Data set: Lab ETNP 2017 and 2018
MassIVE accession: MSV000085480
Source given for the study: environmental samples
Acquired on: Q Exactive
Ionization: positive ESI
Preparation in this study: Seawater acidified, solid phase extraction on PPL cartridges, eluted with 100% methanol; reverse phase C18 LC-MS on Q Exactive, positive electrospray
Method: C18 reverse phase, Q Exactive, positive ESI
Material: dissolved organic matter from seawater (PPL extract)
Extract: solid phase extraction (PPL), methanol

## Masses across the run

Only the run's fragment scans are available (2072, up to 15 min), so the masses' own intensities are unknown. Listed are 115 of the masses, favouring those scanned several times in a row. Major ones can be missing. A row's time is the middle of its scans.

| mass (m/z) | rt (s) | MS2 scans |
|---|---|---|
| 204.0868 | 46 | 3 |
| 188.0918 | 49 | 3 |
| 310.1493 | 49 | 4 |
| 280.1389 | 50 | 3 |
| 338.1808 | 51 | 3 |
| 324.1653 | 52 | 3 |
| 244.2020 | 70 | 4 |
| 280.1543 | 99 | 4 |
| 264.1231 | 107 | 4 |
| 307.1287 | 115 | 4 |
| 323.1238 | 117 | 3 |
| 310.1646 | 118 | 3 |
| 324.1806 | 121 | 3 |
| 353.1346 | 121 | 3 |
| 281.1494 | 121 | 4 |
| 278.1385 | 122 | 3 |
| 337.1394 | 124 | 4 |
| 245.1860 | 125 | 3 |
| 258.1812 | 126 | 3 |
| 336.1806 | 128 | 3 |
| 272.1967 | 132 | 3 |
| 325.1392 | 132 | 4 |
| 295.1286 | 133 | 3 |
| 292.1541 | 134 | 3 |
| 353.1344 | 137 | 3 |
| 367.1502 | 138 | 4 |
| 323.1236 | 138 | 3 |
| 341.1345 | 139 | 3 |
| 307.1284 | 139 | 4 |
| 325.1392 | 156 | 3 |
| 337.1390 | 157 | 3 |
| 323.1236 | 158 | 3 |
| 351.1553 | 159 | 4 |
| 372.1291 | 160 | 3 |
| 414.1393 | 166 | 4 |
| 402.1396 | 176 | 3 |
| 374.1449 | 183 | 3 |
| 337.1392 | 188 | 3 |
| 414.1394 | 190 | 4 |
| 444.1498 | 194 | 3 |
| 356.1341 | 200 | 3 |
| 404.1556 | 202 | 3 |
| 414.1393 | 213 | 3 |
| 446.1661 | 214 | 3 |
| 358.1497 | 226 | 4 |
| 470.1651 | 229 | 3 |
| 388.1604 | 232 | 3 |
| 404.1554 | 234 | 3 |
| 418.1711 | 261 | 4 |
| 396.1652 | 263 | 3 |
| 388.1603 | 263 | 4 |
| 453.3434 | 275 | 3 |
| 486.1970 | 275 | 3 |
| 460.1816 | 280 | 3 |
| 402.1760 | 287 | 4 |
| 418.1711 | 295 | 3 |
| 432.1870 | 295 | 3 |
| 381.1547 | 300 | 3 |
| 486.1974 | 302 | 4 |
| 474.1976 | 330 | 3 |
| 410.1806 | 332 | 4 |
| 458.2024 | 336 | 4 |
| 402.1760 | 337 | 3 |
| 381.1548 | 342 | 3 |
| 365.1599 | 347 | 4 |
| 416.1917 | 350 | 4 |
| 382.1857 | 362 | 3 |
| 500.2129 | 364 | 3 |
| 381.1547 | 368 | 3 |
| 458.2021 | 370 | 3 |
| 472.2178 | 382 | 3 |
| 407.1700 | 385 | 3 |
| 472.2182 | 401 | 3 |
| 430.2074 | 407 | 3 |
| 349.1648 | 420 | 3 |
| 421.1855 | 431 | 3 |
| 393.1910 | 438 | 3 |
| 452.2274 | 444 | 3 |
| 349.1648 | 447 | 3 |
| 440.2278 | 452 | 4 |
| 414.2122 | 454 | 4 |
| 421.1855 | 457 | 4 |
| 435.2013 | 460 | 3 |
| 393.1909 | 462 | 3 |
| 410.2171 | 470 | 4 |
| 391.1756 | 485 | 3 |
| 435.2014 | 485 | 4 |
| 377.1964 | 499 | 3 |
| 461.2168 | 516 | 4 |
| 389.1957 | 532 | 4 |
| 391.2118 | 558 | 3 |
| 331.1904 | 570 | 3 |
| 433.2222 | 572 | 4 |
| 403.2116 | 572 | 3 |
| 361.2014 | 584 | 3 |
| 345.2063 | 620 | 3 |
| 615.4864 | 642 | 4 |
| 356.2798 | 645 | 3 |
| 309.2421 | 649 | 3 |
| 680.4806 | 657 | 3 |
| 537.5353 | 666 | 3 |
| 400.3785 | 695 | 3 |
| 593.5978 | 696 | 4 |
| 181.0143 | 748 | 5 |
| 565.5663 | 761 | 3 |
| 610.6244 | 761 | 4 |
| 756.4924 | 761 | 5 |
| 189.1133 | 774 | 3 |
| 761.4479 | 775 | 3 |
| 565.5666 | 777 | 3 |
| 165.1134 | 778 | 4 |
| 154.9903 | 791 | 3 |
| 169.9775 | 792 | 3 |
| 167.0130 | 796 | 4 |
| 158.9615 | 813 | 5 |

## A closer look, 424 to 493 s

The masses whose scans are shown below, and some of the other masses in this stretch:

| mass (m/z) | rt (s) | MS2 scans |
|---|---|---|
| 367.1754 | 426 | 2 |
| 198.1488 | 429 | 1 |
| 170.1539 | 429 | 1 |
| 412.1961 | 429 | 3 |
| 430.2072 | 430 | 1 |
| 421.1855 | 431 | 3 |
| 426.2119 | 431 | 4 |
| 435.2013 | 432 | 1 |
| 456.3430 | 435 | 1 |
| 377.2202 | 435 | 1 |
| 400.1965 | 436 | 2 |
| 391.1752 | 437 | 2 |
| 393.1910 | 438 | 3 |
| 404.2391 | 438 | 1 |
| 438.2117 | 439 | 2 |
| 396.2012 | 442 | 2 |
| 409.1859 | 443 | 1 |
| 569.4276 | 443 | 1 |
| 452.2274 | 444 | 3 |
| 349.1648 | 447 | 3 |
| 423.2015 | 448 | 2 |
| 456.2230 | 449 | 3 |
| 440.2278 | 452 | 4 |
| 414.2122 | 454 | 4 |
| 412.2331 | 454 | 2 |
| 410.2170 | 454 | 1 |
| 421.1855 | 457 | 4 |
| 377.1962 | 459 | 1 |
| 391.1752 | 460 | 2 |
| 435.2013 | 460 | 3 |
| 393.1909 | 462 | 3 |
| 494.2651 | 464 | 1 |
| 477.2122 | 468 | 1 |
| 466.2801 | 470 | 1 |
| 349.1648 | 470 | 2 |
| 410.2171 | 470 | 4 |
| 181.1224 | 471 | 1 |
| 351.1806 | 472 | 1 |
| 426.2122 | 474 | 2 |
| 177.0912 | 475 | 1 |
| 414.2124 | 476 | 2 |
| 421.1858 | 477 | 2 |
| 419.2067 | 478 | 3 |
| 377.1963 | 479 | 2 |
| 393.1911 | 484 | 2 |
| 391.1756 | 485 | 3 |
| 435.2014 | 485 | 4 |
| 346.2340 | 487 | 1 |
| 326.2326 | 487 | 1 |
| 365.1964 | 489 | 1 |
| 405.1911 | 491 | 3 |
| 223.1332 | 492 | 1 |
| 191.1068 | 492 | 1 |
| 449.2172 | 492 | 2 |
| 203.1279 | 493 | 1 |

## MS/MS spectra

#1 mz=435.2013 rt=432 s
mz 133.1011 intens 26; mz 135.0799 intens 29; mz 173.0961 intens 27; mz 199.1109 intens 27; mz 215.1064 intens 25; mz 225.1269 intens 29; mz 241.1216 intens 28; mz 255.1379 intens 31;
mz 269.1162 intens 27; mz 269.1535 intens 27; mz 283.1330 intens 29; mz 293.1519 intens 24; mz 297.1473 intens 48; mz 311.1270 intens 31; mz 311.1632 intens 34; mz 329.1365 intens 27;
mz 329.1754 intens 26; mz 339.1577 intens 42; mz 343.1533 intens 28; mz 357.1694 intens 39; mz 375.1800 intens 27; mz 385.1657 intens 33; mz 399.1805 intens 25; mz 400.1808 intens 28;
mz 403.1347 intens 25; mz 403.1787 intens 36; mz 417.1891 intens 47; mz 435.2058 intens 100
Likely formula C23H30O8 ([M+H]+, ion C23H31O8+). (p = 0.93). Class: Prenol lipids.
Peak formulas, by exact mass: 133.1011: C10H13+ | 135.0799: C9H11O+ | 173.0961: C12H13O+ | 199.1109: C14H15O+ | 215.1064: C14H15O2+ | 225.1269: C16H17O+ | 241.1216: C16H17O2+ | 255.1379: C17H19O2+ | 269.1162: C17H17O3+ | 269.1535: C18H21O2+ | 283.1330: C18H19O3+ | 297.1473: C19H21O3+ | 311.1632: C20H23O3+ | 329.1754: C20H25O4+ | 339.1577: C21H23O4+ | 343.1533: C20H23O5+ (C3H8O3 lost) | 357.1694: C21H25O5+ (C2H6O3 lost) | 375.1800: C21H27O6+ (C2H4O2 lost) | 385.1657: C22H25O6+ | 399.1805: C23H27O6+ (2 H2O lost) | 417.1891: C23H29O7+ (H2O lost) | 435.2058: precursor

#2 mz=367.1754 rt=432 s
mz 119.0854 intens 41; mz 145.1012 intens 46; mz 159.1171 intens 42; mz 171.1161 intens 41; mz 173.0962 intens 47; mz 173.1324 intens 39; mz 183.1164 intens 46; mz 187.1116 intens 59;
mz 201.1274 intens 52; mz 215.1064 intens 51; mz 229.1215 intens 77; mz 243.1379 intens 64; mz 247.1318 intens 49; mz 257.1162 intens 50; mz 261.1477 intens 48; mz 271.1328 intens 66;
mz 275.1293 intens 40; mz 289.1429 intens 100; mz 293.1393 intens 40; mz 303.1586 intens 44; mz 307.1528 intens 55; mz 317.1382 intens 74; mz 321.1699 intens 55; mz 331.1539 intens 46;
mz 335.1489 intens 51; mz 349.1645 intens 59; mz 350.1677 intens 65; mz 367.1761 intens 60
Composition C19H27O7+; not identified further. (p = 1.00).
Peak formulas, by exact mass: 119.0854: C9H11+ | 145.1012: C11H13+ | 159.1171: C12H15+ | 171.1161: C13H15+ | 173.0962: C12H13O+ | 173.1324: C13H17+ | 183.1164: C14H15+ | 187.1116: C13H15O+ | 201.1274: C14H17O+ | 215.1064: C14H15O2+ | 229.1215: C15H17O2+ | 243.1379: C16H19O2+ | 247.1318: C15H19O3+ | 257.1162: C16H17O3+ | 261.1477: C16H21O3+ | 271.1328: C17H19O3+ | 289.1429: C17H21O4+ (C2H6O3 lost) | 293.1393: C16H21O5+ (C3H6O2 lost) | 303.1586: C18H23O4+ (CH2O2 + H2O lost) | 307.1528: C17H23O5+ (C2H4O2 lost) | 317.1382: C18H21O5+ | 321.1699: C18H25O5+ (CH2O2 lost) | 331.1539: C19H23O5+ (2 H2O lost) | 335.1489: C18H23O6+ (CH4O lost) | 349.1645: C19H25O6+ (H2O lost) | 367.1761: precursor

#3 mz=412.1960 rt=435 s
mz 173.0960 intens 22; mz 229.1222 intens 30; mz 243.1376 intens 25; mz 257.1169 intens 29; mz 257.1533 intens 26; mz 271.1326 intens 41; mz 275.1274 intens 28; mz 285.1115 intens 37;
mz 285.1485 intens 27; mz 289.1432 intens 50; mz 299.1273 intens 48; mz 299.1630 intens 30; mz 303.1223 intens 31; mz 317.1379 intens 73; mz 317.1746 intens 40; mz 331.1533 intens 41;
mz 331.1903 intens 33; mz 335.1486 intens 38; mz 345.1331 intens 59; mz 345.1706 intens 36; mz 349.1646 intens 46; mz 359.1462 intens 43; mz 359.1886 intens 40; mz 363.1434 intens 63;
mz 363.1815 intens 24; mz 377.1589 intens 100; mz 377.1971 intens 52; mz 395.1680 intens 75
Likely formula C20H26O8 ([M+NH4]+, ion C20H30NO8+). (p = 0.97).
Peak formulas, by exact mass: 173.0960: C12H13O+ | 229.1222: C15H17O2+ | 243.1376: C16H19O2+ | 257.1533: C17H21O2+ | 271.1326: C17H19O3+ | 275.1274: C16H19O4+ | 285.1115: C17H17O4+ | 285.1485: C18H21O3+ | 289.1432: C17H21O4+ | 299.1273: C18H19O4+ | 299.1630: C19H23O3+ | 303.1223: C17H19O5+ | 317.1379: C18H21O5+ | 317.1746: C19H25O4+ (CH5NO4 lost) | 331.1533: C19H23O5+ | 335.1486: C18H23O6+ (C2H7NO2 lost) | 345.1331: C19H21O6+ | 349.1646: C19H25O6+ (CH5NO2 lost) | 363.1434: C19H23O7+ | 377.1589: C20H25O7+ (H2O + NH3 lost) | 395.1680: C20H27O8+ (NH3 lost)

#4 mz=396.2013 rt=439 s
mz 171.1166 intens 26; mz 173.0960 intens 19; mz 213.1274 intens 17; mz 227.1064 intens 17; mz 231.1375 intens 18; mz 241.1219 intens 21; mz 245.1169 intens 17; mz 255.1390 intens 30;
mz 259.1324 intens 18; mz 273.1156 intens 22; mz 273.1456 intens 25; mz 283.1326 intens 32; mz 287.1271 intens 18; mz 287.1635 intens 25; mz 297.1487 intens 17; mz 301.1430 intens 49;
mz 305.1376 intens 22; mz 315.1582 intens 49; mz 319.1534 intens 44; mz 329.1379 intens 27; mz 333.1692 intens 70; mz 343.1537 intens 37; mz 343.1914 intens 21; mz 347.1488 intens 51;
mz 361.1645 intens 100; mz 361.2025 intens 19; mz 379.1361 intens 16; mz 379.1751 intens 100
Likely formula C20H26O7 ([M+NH4]+, ion C20H30NO7+). (p = 0.97).
Peak formulas, by exact mass: 171.1166: C13H15+ | 173.0960: C12H13O+ | 213.1274: C15H17O+ | 231.1375: C15H19O2+ | 245.1169: C15H17O3+ | 255.1390: C17H19O2+ | 259.1324: C16H19O3+ | 283.1326: C18H19O3+ | 287.1271: C17H19O4+ | 287.1635: C18H23O3+ | 297.1487: C19H21O3+ | 301.1430: C18H21O4+ | 305.1376: C17H21O5+ (C3H9NO2 lost) | 315.1582: C19H23O4+ | 319.1534: C18H23O5+ (C2H7NO2 lost) | 329.1379: C19H21O5+ | 333.1692: C19H25O5+ (CH5NO2 lost) | 343.1537: C20H23O5+ (2 H2O + NH3 lost) | 347.1488: C19H23O6+ | 361.1645: C20H25O6+ (H2O + NH3 lost) | 379.1751: C20H27O7+ (NH3 lost)

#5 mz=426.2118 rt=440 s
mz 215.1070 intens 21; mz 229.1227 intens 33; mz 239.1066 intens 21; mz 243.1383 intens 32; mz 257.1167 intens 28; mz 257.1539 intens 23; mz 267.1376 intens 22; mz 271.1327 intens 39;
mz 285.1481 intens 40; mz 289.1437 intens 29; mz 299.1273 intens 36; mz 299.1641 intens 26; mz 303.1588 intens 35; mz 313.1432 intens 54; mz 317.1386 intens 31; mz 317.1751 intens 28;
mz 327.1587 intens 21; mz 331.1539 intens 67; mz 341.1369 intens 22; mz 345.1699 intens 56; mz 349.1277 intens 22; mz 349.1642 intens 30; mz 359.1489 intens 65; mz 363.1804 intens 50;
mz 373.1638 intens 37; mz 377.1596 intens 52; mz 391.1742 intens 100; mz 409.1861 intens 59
Likely formula C21H28O8 ([M+NH4]+, ion C21H32NO8+). (p = 0.96).
Peak formulas, by exact mass: 215.1070: C14H15O2+ | 229.1227: C15H17O2+ | 243.1383: C16H19O2+ | 257.1539: C17H21O2+ | 267.1376: C18H19O2+ | 285.1481: C18H21O3+ | 289.1437: C17H21O4+ | 299.1273: C18H19O4+ | 299.1641: C19H23O3+ | 303.1588: C18H23O4+ | 313.1432: C19H21O4+ | 317.1386: C18H21O5+ | 317.1751: C19H25O4+ | 327.1587: C20H23O4+ | 331.1539: C19H23O5+ | 341.1369: C20H21O5+ | 345.1699: C20H25O5+ | 349.1277: C18H21O7+ | 349.1642: C19H25O6+ (C2H7NO2 lost) | 359.1489: C20H23O6+ | 363.1804: C20H27O6+ (CH5NO2 lost) | 373.1638: C21H25O6+ (2 H2O + NH3 lost) | 377.1596: C20H25O7+ | 391.1742: C21H27O7+ (H2O + NH3 lost) | 409.1861: C21H29O8+ (NH3 lost)

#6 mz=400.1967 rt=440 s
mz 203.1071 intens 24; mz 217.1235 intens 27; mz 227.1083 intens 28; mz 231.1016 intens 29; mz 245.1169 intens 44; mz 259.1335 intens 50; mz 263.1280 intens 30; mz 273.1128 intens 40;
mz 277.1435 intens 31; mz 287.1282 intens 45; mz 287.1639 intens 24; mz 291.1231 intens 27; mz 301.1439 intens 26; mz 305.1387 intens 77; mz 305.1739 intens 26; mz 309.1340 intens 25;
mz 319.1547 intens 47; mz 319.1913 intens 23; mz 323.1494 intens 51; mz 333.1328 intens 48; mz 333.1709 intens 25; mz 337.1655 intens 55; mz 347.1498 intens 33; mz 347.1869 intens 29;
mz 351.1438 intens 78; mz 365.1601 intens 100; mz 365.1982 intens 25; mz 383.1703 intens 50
Likely formula C19H26O8 ([M+NH4]+, ion C19H30NO8+). (p = 0.97).
Peak formulas, by exact mass: 203.1071: C13H15O2+ | 259.1335: C16H19O3+ | 263.1280: C15H19O4+ | 273.1128: C16H17O4+ | 277.1435: C16H21O4+ | 287.1282: C17H19O4+ | 287.1639: C18H23O3+ | 291.1231: C16H19O5+ | 301.1439: C18H21O4+ | 305.1387: C17H21O5+ | 305.1739: C18H25O4+ (CH5NO4 lost) | 309.1340: C16H21O6+ (C3H9NO2 lost) | 319.1547: C18H23O5+ | 323.1494: C17H23O6+ (C2H7NO2 lost) | 333.1328: C18H21O6+ | 337.1655: C18H25O6+ (CH5NO2 lost) | 347.1498: C19H23O6+ (2 H2O + NH3 lost) | 351.1438: C18H23O7+ | 365.1601: C19H25O7+ (H2O + NH3 lost) | 383.1703: C19H27O8+ (NH3 lost)

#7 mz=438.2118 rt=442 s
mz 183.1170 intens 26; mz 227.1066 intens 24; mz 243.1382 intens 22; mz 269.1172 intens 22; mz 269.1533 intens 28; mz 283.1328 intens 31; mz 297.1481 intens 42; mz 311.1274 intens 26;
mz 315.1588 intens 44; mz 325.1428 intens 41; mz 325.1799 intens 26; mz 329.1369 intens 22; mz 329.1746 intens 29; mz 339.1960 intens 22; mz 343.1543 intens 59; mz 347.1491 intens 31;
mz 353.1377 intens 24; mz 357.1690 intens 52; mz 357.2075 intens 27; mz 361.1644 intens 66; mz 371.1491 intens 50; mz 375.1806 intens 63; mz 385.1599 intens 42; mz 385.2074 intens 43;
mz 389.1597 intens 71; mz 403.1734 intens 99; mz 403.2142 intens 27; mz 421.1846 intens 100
Likely formula C22H28O8 ([M+NH4]+, ion C22H32NO8+). (p = 0.97). Class: Prenol lipids.
Peak formulas, by exact mass: 183.1170: C14H15+ | 227.1066: C15H15O2+ | 243.1382: C16H19O2+ | 269.1533: C18H21O2+ | 297.1481: C19H21O3+ | 311.1274: C19H19O4+ | 315.1588: C19H23O4+ | 325.1428: C20H21O4+ | 325.1799: C21H25O3+ | 329.1369: C19H21O5+ | 329.1746: C20H25O4+ | 343.1543: C20H23O5+ | 347.1491: C19H23O6+ (C3H9NO2 lost) | 353.1377: C21H21O5+ | 357.1690: C21H25O5+ | 361.1644: C20H25O6+ (C2H7NO2 lost) | 371.1491: C21H23O6+ | 375.1806: C21H27O6+ (CH5NO2 lost) | 389.1597: C21H25O7+ | 403.1734: C22H27O7+ (H2O + NH3 lost) | 421.1846: C22H29O8+ (NH3 lost)

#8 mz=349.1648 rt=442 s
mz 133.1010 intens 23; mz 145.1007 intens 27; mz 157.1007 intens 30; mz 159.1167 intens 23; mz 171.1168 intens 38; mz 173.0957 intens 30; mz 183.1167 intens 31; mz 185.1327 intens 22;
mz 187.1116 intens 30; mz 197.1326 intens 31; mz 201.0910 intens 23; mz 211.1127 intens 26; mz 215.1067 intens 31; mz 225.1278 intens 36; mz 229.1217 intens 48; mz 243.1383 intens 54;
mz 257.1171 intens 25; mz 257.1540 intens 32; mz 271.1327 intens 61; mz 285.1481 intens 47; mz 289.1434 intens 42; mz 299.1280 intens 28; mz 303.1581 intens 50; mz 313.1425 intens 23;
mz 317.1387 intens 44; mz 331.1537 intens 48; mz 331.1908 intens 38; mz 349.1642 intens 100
Composition C19H25O6+; not identified further. (p = 1.00).
Peak formulas, by exact mass: 133.1010: C10H13+ | 145.1007: C11H13+ | 157.1007: C12H13+ | 159.1167: C12H15+ | 171.1168: C13H15+ | 173.0957: C12H13O+ | 183.1167: C14H15+ | 185.1327: C14H17+ | 187.1116: C13H15O+ | 197.1326: C15H17+ | 201.0910: C13H13O2+ | 211.1127: C15H15O+ | 215.1067: C14H15O2+ | 225.1278: C16H17O+ | 229.1217: C15H17O2+ | 243.1383: C16H19O2+ | 257.1171: C16H17O3+ (C3H8O3 lost) | 257.1540: C17H21O2+ (C2H4O4 lost) | 271.1327: C17H19O3+ (C2H6O3 lost) | 285.1481: C18H21O3+ (CH2O2 + H2O lost) | 289.1434: C17H21O4+ (C2H4O2 lost) | 299.1280: C18H19O4+ | 303.1581: C18H23O4+ (CH2O2 lost) | 313.1425: C19H21O4+ (2 H2O lost) | 317.1387: C18H21O5+ (CH4O lost) | 331.1537: C19H23O5+ (H2O lost) | 349.1642: precursor

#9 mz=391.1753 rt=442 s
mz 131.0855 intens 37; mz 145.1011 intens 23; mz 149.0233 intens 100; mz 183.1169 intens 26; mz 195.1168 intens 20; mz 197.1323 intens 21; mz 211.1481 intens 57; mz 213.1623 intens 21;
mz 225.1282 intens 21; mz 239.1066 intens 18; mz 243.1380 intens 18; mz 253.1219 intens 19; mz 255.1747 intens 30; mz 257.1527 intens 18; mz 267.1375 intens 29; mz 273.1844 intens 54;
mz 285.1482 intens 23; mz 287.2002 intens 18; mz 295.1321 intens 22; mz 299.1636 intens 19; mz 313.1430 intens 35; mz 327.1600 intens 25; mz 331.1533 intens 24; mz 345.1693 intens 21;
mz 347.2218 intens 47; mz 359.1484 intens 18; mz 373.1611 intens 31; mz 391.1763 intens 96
Composition C21H27O7+; not identified further. (p = 0.91).
Peak formulas, by exact mass: 131.0855: C10H11+ | 145.1011: C11H13+ | 149.0233: C8H5O3+ | 183.1169: C14H15+ | 195.1168: C15H15+ | 197.1323: C15H17+ | 211.1481: C16H19+ | 225.1282: C16H17O+ | 239.1066: C16H15O2+ | 243.1380: C16H19O2+ | 253.1219: C17H17O2+ | 255.1747: C18H23O+ | 257.1527: C17H21O2+ | 267.1375: C18H19O2+ | 273.1844: C18H25O2+ | 285.1482: C18H21O3+ | 295.1321: C19H19O3+ | 299.1636: C19H23O3+ (C2H4O4 lost) | 313.1430: C19H21O4+ (C2H6O3 lost) | 327.1600: C20H23O4+ (CH2O2 + H2O lost) | 331.1533: C19H23O5+ (C2H4O2 lost) | 345.1693: C20H25O5+ (CH2O2 lost) | 359.1484: C20H23O6+ (CH4O lost) | 391.1763: precursor

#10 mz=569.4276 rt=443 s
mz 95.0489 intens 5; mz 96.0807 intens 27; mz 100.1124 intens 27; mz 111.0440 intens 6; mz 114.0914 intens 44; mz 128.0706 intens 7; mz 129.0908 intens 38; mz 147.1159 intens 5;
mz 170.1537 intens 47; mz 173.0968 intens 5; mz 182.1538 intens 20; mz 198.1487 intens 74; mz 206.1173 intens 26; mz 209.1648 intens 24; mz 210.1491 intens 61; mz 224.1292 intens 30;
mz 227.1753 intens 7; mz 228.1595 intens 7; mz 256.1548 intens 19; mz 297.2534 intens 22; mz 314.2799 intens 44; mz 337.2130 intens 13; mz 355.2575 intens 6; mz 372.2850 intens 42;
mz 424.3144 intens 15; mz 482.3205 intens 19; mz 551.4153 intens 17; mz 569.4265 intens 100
Likely formula C30H56N4O6 ([M+H]+, ion C30H57N4O6+). (p = 0.98). Class: Fatty Acyls.
Peak formulas, by exact mass: 95.0489: C6H7O+ | 96.0807: C6H10N+ | 100.1124: C6H14N+ | 111.0440: C6H7O2+ | 114.0914: C6H12NO+ | 128.0706: C6H10NO2+ | 129.0908: C7H13O2+ | 147.1159: C11H15+ | 170.1537: C10H20NO+ | 173.0968: C12H13O+ | 182.1538: C11H20NO+ | 198.1487: C11H20NO2+ | 206.1173: C12H16NO2+ | 209.1648: C12H21N2O+ | 210.1491: C12H20NO2+ | 224.1292: C12H18NO3+ | 227.1753: C12H23N2O2+ | 228.1595: C12H22NO3+ | 256.1548: C13H22NO4+ | 297.2534: C17H33N2O2+ | 314.2799: C17H36N3O2+ | 337.2130: C18H29N2O4+ | 355.2575: C19H35N2O4+ | 372.2850: C19H38N3O4+ | 482.3205: C25H44N3O6+ (C5H13N lost) | 551.4153: C30H55N4O5+ (H2O lost) | 569.4265: precursor

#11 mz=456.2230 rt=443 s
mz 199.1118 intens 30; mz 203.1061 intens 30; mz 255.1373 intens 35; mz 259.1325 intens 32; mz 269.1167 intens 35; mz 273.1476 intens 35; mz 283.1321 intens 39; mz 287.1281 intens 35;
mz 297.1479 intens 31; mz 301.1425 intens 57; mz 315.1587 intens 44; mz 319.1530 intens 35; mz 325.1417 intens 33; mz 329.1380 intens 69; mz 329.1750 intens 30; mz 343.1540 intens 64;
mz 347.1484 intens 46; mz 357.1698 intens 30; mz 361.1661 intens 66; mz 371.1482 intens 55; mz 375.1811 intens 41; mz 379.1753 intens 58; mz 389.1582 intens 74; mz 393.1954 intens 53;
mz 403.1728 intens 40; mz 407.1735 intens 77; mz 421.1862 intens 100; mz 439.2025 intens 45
Likely formula C22H30O9 ([M+NH4]+, ion C22H34NO9+). (p = 0.95).
Peak formulas, by exact mass: 199.1118: C14H15O+ | 203.1061: C13H15O2+ | 259.1325: C16H19O3+ | 273.1476: C17H21O3+ | 297.1479: C19H21O3+ | 315.1587: C19H23O4+ | 319.1530: C18H23O5+ | 325.1417: C20H21O4+ | 329.1380: C19H21O5+ | 329.1750: C20H25O4+ | 343.1540: C20H23O5+ | 347.1484: C19H23O6+ | 357.1698: C21H25O5+ | 361.1661: C20H25O6+ | 371.1482: C21H23O6+ | 375.1811: C21H27O6+ | 379.1753: C20H27O7+ (C2H7NO2 lost) | 389.1582: C21H25O7+ | 421.1862: C22H29O8+ (H2O + NH3 lost)

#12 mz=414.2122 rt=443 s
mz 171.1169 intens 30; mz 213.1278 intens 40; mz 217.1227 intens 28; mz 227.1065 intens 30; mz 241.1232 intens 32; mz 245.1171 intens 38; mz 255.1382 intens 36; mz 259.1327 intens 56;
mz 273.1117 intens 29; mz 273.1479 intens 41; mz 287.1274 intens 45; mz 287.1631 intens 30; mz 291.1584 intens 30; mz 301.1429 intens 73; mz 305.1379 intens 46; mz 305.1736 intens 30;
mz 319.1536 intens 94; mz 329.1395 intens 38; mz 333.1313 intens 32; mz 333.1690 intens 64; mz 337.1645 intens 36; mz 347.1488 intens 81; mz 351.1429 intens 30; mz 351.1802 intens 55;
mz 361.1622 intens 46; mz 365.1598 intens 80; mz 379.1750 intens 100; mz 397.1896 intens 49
Likely formula C20H28O8 ([M+NH4]+, ion C20H32NO8+). (p = 0.97).
Peak formulas, by exact mass: 171.1169: C13H15+ | 213.1278: C15H17O+ | 217.1227: C14H17O2+ | 227.1065: C15H15O2+ | 255.1382: C17H19O2+ | 273.1479: C17H21O3+ | 287.1274: C17H19O4+ | 287.1631: C18H23O3+ | 291.1584: C17H23O4+ | 301.1429: C18H21O4+ | 305.1379: C17H21O5+ | 305.1736: C18H25O4+ | 319.1536: C18H23O5+ | 329.1395: C19H21O5+ | 333.1690: C19H25O5+ | 337.1645: C18H25O6+ (C2H7NO2 lost) | 347.1488: C19H23O6+ | 351.1429: C18H23O7+ | 351.1802: C19H27O6+ (CH5NO2 lost) | 365.1598: C19H25O7+ | 379.1750: C20H27O7+ (H2O + NH3 lost)

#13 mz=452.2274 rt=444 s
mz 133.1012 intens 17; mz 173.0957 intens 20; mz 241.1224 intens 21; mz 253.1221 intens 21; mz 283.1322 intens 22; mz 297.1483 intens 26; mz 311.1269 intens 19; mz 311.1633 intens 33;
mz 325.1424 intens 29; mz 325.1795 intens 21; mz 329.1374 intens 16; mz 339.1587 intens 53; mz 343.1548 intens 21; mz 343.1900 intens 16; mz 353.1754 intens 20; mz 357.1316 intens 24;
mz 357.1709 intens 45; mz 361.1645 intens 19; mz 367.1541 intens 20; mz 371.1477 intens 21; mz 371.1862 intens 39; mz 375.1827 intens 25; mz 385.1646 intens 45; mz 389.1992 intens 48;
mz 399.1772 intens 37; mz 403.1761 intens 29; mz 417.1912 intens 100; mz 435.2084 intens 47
Likely formula C23H30O8 ([M+NH4]+, ion C23H34NO8+). (p = 0.96).
Peak formulas, by exact mass: 133.1012: C10H13+ | 173.0957: C12H13O+ | 241.1224: C16H17O2+ | 311.1633: C20H23O3+ | 325.1424: C20H21O4+ | 325.1795: C21H25O3+ | 339.1587: C21H23O4+ | 343.1548: C20H23O5+ | 343.1900: C21H27O4+ | 353.1754: C22H25O4+ | 357.1316: C20H21O6+ | 357.1709: C21H25O5+ | 361.1645: C20H25O6+ (C3H9NO2 lost) | 367.1541: C22H23O5+ | 371.1477: C21H23O6+ | 371.1862: C22H27O5+ | 385.1646: C22H25O6+ | 403.1761: C22H27O7+ | 417.1912: C23H29O7+ (H2O + NH3 lost)

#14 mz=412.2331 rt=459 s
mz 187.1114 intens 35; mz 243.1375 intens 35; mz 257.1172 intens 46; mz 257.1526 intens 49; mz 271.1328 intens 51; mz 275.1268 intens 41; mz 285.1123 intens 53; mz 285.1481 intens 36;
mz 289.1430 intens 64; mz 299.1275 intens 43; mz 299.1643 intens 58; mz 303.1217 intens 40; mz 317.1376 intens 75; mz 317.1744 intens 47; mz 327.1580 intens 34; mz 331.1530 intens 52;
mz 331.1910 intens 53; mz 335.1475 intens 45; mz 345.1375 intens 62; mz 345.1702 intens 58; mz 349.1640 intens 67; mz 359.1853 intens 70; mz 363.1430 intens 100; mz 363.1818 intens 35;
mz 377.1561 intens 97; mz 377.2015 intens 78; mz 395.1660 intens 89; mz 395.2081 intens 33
Likely formula C21H30O7 ([M+NH4]+, ion C21H34NO7+). (p = 0.97).
Peak formulas, by exact mass: 187.1114: C13H15O+ | 285.1481: C18H21O3+ | 299.1275: C18H19O4+ | 299.1643: C19H23O3+ | 317.1376: C18H21O5+ | 317.1744: C19H25O4+ | 327.1580: C20H23O4+ | 331.1530: C19H23O5+ | 331.1910: C20H27O4+ | 335.1475: C18H23O6+ | 345.1702: C20H25O5+ | 349.1640: C19H25O6+ | 359.1853: C21H27O5+ (2 H2O + NH3 lost) | 363.1818: C20H27O6+ | 395.2081: C21H31O7+ (NH3 lost)

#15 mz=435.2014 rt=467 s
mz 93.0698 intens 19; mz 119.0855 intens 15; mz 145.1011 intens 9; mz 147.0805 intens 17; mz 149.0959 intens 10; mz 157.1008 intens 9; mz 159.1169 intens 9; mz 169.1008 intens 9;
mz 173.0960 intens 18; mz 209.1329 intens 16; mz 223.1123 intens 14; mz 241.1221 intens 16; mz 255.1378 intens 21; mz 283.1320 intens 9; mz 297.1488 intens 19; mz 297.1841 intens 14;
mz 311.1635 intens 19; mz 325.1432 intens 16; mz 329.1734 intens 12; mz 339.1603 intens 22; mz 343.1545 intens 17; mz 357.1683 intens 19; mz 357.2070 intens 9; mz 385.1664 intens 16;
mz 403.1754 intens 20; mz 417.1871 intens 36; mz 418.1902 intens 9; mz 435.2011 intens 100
Tentative composition C23H31O8+. (p = 0.83).
Peak formulas, by exact mass: 93.0698: C7H9+ | 119.0855: C9H11+ | 145.1011: C11H13+ | 147.0805: C10H11O+ | 149.0959: C10H13O+ | 157.1008: C12H13+ | 159.1169: C12H15+ | 169.1008: C13H13+ | 173.0960: C12H13O+ | 209.1329: C16H17+ | 223.1123: C16H15O+ | 241.1221: C16H17O2+ | 255.1378: C17H19O2+ | 283.1320: C18H19O3+ | 297.1488: C19H21O3+ | 297.1841: C20H25O2+ | 311.1635: C20H23O3+ | 325.1432: C20H21O4+ | 329.1734: C20H25O4+ | 339.1603: C21H23O4+ | 343.1545: C20H23O5+ (C3H8O3 lost) | 357.1683: C21H25O5+ (C2H6O3 lost) | 357.2070: C22H29O4+ (CH2O4 lost) | 385.1664: C22H25O6+ | 403.1754: C22H27O7+ (CH4O lost) | 435.2011: precursor

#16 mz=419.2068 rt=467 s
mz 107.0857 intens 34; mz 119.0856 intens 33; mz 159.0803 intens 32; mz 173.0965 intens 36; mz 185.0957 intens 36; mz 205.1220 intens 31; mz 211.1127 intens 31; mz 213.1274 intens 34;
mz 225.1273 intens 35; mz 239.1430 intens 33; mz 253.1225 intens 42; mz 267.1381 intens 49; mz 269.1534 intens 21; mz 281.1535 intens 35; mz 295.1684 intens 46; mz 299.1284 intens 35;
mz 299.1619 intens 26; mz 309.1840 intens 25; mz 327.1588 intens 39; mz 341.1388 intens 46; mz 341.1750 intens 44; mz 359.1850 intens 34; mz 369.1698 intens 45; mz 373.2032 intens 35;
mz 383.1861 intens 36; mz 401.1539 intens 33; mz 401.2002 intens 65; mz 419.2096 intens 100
Likely formula C23H30O7 ([M+H]+, ion C23H31O7+). (p = 0.71).
Chance of each structure for C23H30O7 [M+H]+: Picrasin B acetate, COC1=C(C)C2CC(=O)OC3CC4C(C)CC(OC(C)=O)C(=O)C4(C)C(C1=O)C32C (0.06) | COC1=C(C)C2CC(=O)OC3CC4C(C)CC(=O)C(OC(C)=O)C4(C)C(C1=O)C32C (0.05) | COCC1CC(OC(C)=O)C(=O)C2C1(C)CCC1C(=O)OC(c3ccoc3)CC12C (0.04) | not listed (0.85)
Peak formulas, by exact mass: 107.0857: C8H11+ | 119.0856: C9H11+ | 159.0803: C11H11O+ | 173.0965: C12H13O+ | 185.0957: C13H13O+ | 205.1220: C13H17O2+ | 211.1127: C15H15O+ | 213.1274: C15H17O+ | 225.1273: C16H17O+ | 239.1430: C17H19O+ | 253.1225: C17H17O2+ | 267.1381: C18H19O2+ | 269.1534: C18H21O2+ | 281.1535: C19H21O2+ | 295.1684: C20H23O2+ | 299.1284: C18H19O4+ | 309.1840: C21H25O2+ | 327.1588: C20H23O4+ (C3H8O3 lost) | 341.1388: C20H21O5+ | 341.1750: C21H25O4+ (C2H6O3 lost) | 359.1850: C21H27O5+ (C2H4O2 lost) | 369.1698: C22H25O5+ | 383.1861: C23H27O5+ (2 H2O lost) | 419.2096: precursor

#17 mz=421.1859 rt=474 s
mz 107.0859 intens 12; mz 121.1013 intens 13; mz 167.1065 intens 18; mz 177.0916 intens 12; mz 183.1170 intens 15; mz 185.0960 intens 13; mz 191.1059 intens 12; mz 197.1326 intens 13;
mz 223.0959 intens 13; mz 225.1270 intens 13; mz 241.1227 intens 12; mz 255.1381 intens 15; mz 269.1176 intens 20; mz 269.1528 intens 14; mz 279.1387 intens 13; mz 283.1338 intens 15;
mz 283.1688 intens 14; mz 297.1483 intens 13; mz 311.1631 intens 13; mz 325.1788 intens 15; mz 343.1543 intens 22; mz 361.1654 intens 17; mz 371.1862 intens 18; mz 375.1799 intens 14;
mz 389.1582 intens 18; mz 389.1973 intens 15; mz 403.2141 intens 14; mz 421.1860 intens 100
Likely formula C22H28O8 ([M+H]+, ion C22H29O8+). (p = 0.83).
Chance of each structure for C22H28O8 [M+H]+: COC1=C(OC)C(=O)C2(C)C(C1)CC1OC(=O)CC3C(CO)=C(OC)C(=O)C2C13C (0.12) | not listed (0.88)
Peak formulas, by exact mass: 107.0859: C8H11+ | 121.1013: C9H13+ | 167.1065: C10H15O2+ | 177.0916: C11H13O2+ | 183.1170: C14H15+ | 185.0960: C13H13O+ | 191.1059: C12H15O2+ | 197.1326: C15H17+ | 223.0959: C12H15O4+ | 225.1270: C16H17O+ | 241.1227: C16H17O2+ | 255.1381: C17H19O2+ | 269.1176: C17H17O3+ | 269.1528: C18H21O2+ | 279.1387: C19H19O2+ | 283.1338: C18H19O3+ | 283.1688: C19H23O2+ | 297.1483: C19H21O3+ | 311.1631: C20H23O3+ | 325.1788: C21H25O3+ (CH4O5 lost) | 343.1543: C20H23O5+ (C2H6O3 lost) | 361.1654: C20H25O6+ (C2H4O2 lost) | 375.1799: C21H27O6+ (CH2O2 lost) | 389.1582: C21H25O7+ (CH4O lost) | 421.1860: precursor

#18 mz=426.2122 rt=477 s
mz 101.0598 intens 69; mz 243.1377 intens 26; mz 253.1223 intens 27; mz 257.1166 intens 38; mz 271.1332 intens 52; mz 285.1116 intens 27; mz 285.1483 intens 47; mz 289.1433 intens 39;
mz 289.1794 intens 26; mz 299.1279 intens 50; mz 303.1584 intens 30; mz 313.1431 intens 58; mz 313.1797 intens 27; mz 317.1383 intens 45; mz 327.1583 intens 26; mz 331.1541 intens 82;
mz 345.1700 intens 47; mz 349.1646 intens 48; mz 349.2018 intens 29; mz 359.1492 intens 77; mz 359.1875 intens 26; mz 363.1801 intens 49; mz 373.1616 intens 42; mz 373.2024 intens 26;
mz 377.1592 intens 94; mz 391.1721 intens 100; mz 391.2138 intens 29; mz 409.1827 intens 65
Likely formula C21H28O8 ([M+NH4]+, ion C21H32NO8+). (p = 0.94).
Peak formulas, by exact mass: 101.0598: C5H9O2+ | 243.1377: C16H19O2+ | 285.1483: C18H21O3+ | 289.1433: C17H21O4+ | 289.1794: C18H25O3+ | 299.1279: C18H19O4+ | 303.1584: C18H23O4+ | 313.1431: C19H21O4+ | 313.1797: C20H25O3+ | 317.1383: C18H21O5+ | 327.1583: C20H23O4+ | 331.1541: C19H23O5+ | 345.1700: C20H25O5+ | 349.1646: C19H25O6+ (C2H7NO2 lost) | 349.2018: C20H29O5+ (CH3NO3 lost) | 359.1492: C20H23O6+ | 363.1801: C20H27O6+ (CH5NO2 lost) | 377.1592: C20H25O7+

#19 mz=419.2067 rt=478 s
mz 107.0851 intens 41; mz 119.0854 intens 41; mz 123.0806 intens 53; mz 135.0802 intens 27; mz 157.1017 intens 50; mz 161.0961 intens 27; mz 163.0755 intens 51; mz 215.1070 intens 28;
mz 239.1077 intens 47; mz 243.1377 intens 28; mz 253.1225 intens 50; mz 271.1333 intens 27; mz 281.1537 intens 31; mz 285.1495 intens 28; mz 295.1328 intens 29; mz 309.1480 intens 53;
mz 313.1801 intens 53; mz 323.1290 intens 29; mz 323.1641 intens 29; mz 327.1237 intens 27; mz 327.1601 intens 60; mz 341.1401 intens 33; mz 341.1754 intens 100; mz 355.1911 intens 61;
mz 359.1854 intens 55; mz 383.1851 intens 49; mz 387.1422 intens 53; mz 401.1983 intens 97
Likely formula C23H30O7 ([M+H]+, ion C23H31O7+). (p = 0.83).
Peak formulas, by exact mass: 107.0851: C8H11+ | 119.0854: C9H11+ | 123.0806: C8H11O+ | 135.0802: C9H11O+ | 157.1017: C12H13+ | 161.0961: C11H13O+ | 163.0755: C10H11O2+ | 215.1070: C14H15O2+ | 239.1077: C16H15O2+ | 243.1377: C16H19O2+ | 253.1225: C17H17O2+ | 271.1333: C17H19O3+ | 281.1537: C19H21O2+ | 285.1495: C18H21O3+ | 309.1480: C20H21O3+ | 313.1801: C20H25O3+ | 323.1290: C20H19O4+ | 323.1641: C21H23O3+ | 327.1601: C20H23O4+ (C3H8O3 lost) | 341.1401: C20H21O5+ | 341.1754: C21H25O4+ (C2H6O3 lost) | 355.1911: C22H27O4+ (CH2O2 + H2O lost) | 359.1854: C21H27O5+ (C2H4O2 lost) | 383.1851: C23H27O5+ (2 H2O lost)

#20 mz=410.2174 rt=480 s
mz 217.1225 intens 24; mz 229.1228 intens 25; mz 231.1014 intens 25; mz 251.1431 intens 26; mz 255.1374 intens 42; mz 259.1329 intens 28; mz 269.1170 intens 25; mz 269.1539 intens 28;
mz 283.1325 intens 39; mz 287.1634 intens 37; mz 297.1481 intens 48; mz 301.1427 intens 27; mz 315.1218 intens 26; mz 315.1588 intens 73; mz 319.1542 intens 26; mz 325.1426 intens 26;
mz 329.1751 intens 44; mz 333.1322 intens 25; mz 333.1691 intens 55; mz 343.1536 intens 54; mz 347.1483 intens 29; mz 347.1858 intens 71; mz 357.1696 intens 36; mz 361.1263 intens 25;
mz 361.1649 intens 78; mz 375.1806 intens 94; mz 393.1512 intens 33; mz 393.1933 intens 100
Likely formula C21H28O7 ([M+NH4]+, ion C21H32NO7+). (p = 0.97).
Peak formulas, by exact mass: 217.1225: C14H17O2+ | 229.1228: C15H17O2+ | 231.1014: C14H15O3+ | 251.1431: C18H19O+ | 259.1329: C16H19O3+ | 269.1539: C18H21O2+ | 283.1325: C18H19O3+ | 287.1634: C18H23O3+ | 297.1481: C19H21O3+ | 301.1427: C18H21O4+ | 315.1218: C18H19O5+ | 315.1588: C19H23O4+ | 319.1542: C18H23O5+ (C3H9NO2 lost) | 325.1426: C20H21O4+ | 329.1751: C20H25O4+ | 333.1322: C18H21O6+ | 333.1691: C19H25O5+ (C2H7NO2 lost) | 343.1536: C20H23O5+ | 347.1483: C19H23O6+ | 347.1858: C20H27O5+ (CH5NO2 lost) | 357.1696: C21H25O5+ (2 H2O + NH3 lost) | 361.1649: C20H25O6+ | 375.1806: C21H27O6+ (H2O + NH3 lost)

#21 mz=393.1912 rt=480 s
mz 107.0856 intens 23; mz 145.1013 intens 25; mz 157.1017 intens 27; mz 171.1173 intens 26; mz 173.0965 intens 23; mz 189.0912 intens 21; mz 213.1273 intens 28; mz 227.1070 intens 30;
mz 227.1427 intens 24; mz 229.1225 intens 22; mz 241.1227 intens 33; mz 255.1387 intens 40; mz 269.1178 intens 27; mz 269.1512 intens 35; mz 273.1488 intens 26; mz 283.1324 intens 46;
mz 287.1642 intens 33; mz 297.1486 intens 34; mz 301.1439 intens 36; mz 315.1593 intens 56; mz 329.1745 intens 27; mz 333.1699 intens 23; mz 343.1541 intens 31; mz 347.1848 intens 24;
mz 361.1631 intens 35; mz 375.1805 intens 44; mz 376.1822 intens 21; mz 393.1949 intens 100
Tentative formulas, best first: C21H29O7+, score 0.89; C22H25N4O3+, score 0.09. Top candidate: [M+H]+ of C21H28O7. Under C21H29O7+: assigned product ions: 375.1805 C21H27O6+, 361.1631 C20H25O6+, 347.1848 C20H27O5+, 343.1541 C20H23O5+, 333.1699 C19H25O5+, 329.1745 C20H25O4+, 315.1593 C19H23O4+, 301.1439 C18H21O4+, 297.1486 C19H21O3+, 287.1642 C18H23O3+, 283.1324 C18H19O3+, 273.1488 C17H21O3+, 255.1387 C17H19O2+, 241.1227 C16H17O2+, 229.1225 C15H17O2+, 227.1427 C16H19O+, 227.1070 C15H15O2+, 213.1273 C15H17O+, 189.0912 C12H13O2+, 173.0965 C12H13O+, 171.1173 C13H15+, 157.1017 C12H13+, 145.1013 C11H13+, 107.0856 C8H11+. Precursor loses H2O to 375.1805, CH2O2 to 347.1848, CH2O2 + H2O to 329.1745, C6H12O6 to 213.1273.

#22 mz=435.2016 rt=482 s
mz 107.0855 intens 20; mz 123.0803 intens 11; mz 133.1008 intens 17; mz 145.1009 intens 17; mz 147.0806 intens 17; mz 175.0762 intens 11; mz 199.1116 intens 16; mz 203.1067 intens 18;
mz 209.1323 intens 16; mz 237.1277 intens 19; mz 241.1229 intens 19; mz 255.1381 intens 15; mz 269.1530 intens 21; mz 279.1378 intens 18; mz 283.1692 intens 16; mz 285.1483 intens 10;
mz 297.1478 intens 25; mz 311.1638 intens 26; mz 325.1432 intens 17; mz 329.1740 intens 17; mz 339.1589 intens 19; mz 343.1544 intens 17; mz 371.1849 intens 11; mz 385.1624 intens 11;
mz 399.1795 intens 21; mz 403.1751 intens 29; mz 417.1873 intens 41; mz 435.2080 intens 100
Precursor loses CH4O to 403.1751, 2 H2O to 399.1795, CH2O2 + H2O to 371.1849, C6H12O6 to 255.1381. Fragments with one fitting formula: 145.1009 C11H13+, 133.1008 C10H13+, 107.0855 C8H11+.

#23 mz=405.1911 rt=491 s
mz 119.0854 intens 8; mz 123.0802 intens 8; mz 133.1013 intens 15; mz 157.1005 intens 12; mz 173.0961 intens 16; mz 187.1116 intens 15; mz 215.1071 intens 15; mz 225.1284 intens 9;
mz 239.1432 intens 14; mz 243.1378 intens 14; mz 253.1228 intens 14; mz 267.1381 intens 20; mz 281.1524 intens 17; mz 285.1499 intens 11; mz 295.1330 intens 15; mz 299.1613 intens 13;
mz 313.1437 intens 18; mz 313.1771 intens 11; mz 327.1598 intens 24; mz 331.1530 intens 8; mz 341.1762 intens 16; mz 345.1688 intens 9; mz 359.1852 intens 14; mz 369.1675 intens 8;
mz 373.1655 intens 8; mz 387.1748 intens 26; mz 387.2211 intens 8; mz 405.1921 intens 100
Likely formula C22H28O7 ([M+H]+, ion C22H29O7+). (p = 0.81).
Peak formulas, by exact mass: 119.0854: C9H11+ | 123.0802: C8H11O+ | 133.1013: C10H13+ | 157.1005: C12H13+ | 173.0961: C12H13O+ | 187.1116: C13H15O+ | 215.1071: C14H15O2+ | 225.1284: C16H17O+ | 239.1432: C17H19O+ | 243.1378: C16H19O2+ | 253.1228: C17H17O2+ | 267.1381: C18H19O2+ | 281.1524: C19H21O2+ | 285.1499: C18H21O3+ | 295.1330: C19H19O3+ | 313.1437: C19H21O4+ (C3H8O3 lost) | 327.1598: C20H23O4+ (C2H6O3 lost) | 331.1530: C19H23O5+ (C3H6O2 lost) | 341.1762: C21H25O4+ (CH2O2 + H2O lost) | 345.1688: C20H25O5+ (C2H4O2 lost) | 359.1852: C21H27O5+ (CH2O2 lost) | 373.1655: C21H25O6+ (CH4O lost) | 405.1921: precursor

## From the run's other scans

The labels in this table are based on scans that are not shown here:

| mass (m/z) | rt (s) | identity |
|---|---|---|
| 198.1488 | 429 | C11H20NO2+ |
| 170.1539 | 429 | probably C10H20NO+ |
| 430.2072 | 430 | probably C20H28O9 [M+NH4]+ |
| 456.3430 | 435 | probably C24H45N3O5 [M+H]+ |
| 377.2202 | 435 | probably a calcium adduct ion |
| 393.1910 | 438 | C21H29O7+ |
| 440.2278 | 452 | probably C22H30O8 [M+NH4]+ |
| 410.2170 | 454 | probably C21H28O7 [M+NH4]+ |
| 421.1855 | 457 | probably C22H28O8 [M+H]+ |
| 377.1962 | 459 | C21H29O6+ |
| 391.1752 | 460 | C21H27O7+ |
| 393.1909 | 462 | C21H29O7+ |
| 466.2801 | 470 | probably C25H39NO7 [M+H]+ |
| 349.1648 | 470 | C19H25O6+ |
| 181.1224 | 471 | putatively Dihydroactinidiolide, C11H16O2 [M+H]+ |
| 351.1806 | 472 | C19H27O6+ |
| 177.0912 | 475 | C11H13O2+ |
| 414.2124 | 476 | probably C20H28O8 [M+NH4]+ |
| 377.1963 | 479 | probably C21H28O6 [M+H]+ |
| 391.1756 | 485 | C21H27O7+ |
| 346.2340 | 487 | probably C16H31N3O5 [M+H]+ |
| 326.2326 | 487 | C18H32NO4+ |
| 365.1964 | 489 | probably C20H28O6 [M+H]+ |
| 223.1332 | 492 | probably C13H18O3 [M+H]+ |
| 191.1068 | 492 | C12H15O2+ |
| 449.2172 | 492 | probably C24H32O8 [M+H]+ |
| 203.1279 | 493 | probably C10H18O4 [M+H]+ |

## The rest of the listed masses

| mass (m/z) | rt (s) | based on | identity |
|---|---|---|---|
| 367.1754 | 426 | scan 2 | C19H27O7+ |
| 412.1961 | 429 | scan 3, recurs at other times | probably C20H26O8 [M+NH4]+ (perhaps background, or a peak's tail) |
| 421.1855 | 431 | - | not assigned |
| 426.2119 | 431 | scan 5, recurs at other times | probably C21H28O8 [M+NH4]+ (perhaps background, or a peak's tail) |
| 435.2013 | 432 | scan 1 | probably C23H30O8 [M+H]+ |
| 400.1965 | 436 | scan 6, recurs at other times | probably C19H26O8 [M+NH4]+ (perhaps background, or a peak's tail) |
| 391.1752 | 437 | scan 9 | C21H27O7+ |
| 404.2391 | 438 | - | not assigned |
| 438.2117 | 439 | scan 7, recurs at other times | probably C22H28O8 [M+NH4]+ (perhaps background, or a peak's tail) |
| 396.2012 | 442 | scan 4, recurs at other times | probably C20H26O7 [M+NH4]+ (perhaps background, or a peak's tail) |
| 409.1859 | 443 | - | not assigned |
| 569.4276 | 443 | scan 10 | probably C30H56N4O6 [M+H]+ |
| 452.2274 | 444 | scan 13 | probably C23H30O8 [M+NH4]+ |
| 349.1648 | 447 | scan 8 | C19H25O6+ |
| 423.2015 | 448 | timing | probably [M+H]+ of the molecule that gives 440.2278 (C22H30O8) |
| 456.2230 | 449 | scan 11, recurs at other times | probably C22H30O9 [M+NH4]+ (perhaps background, or a peak's tail) |
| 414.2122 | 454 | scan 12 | probably C20H28O8 [M+NH4]+ |
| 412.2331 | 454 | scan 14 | probably C21H30O7 [M+NH4]+ |
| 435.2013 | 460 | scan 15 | tentatively C23H31O8+ |
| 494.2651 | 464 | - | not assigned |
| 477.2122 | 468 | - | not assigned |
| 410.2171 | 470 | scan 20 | probably C21H28O7 [M+NH4]+ |
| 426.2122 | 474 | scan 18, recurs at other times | probably C21H28O8 [M+NH4]+ (perhaps background, or a peak's tail) |
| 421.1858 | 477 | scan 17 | probably C22H28O8 [M+H]+ |
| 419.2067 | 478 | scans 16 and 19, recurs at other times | probably C23H30O7 [M+H]+ (perhaps background, or a peak's tail) |
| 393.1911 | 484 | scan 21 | not assigned |
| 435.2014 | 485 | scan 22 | not assigned |
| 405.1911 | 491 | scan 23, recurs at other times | probably C22H28O7 [M+H]+ (perhaps background, or a peak's tail) |

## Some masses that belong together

- At 452 s, 2 masses probably come from one molecule, C22H30O8: 440.2278 [M+NH4]+ and 423.2015 [M+H]+.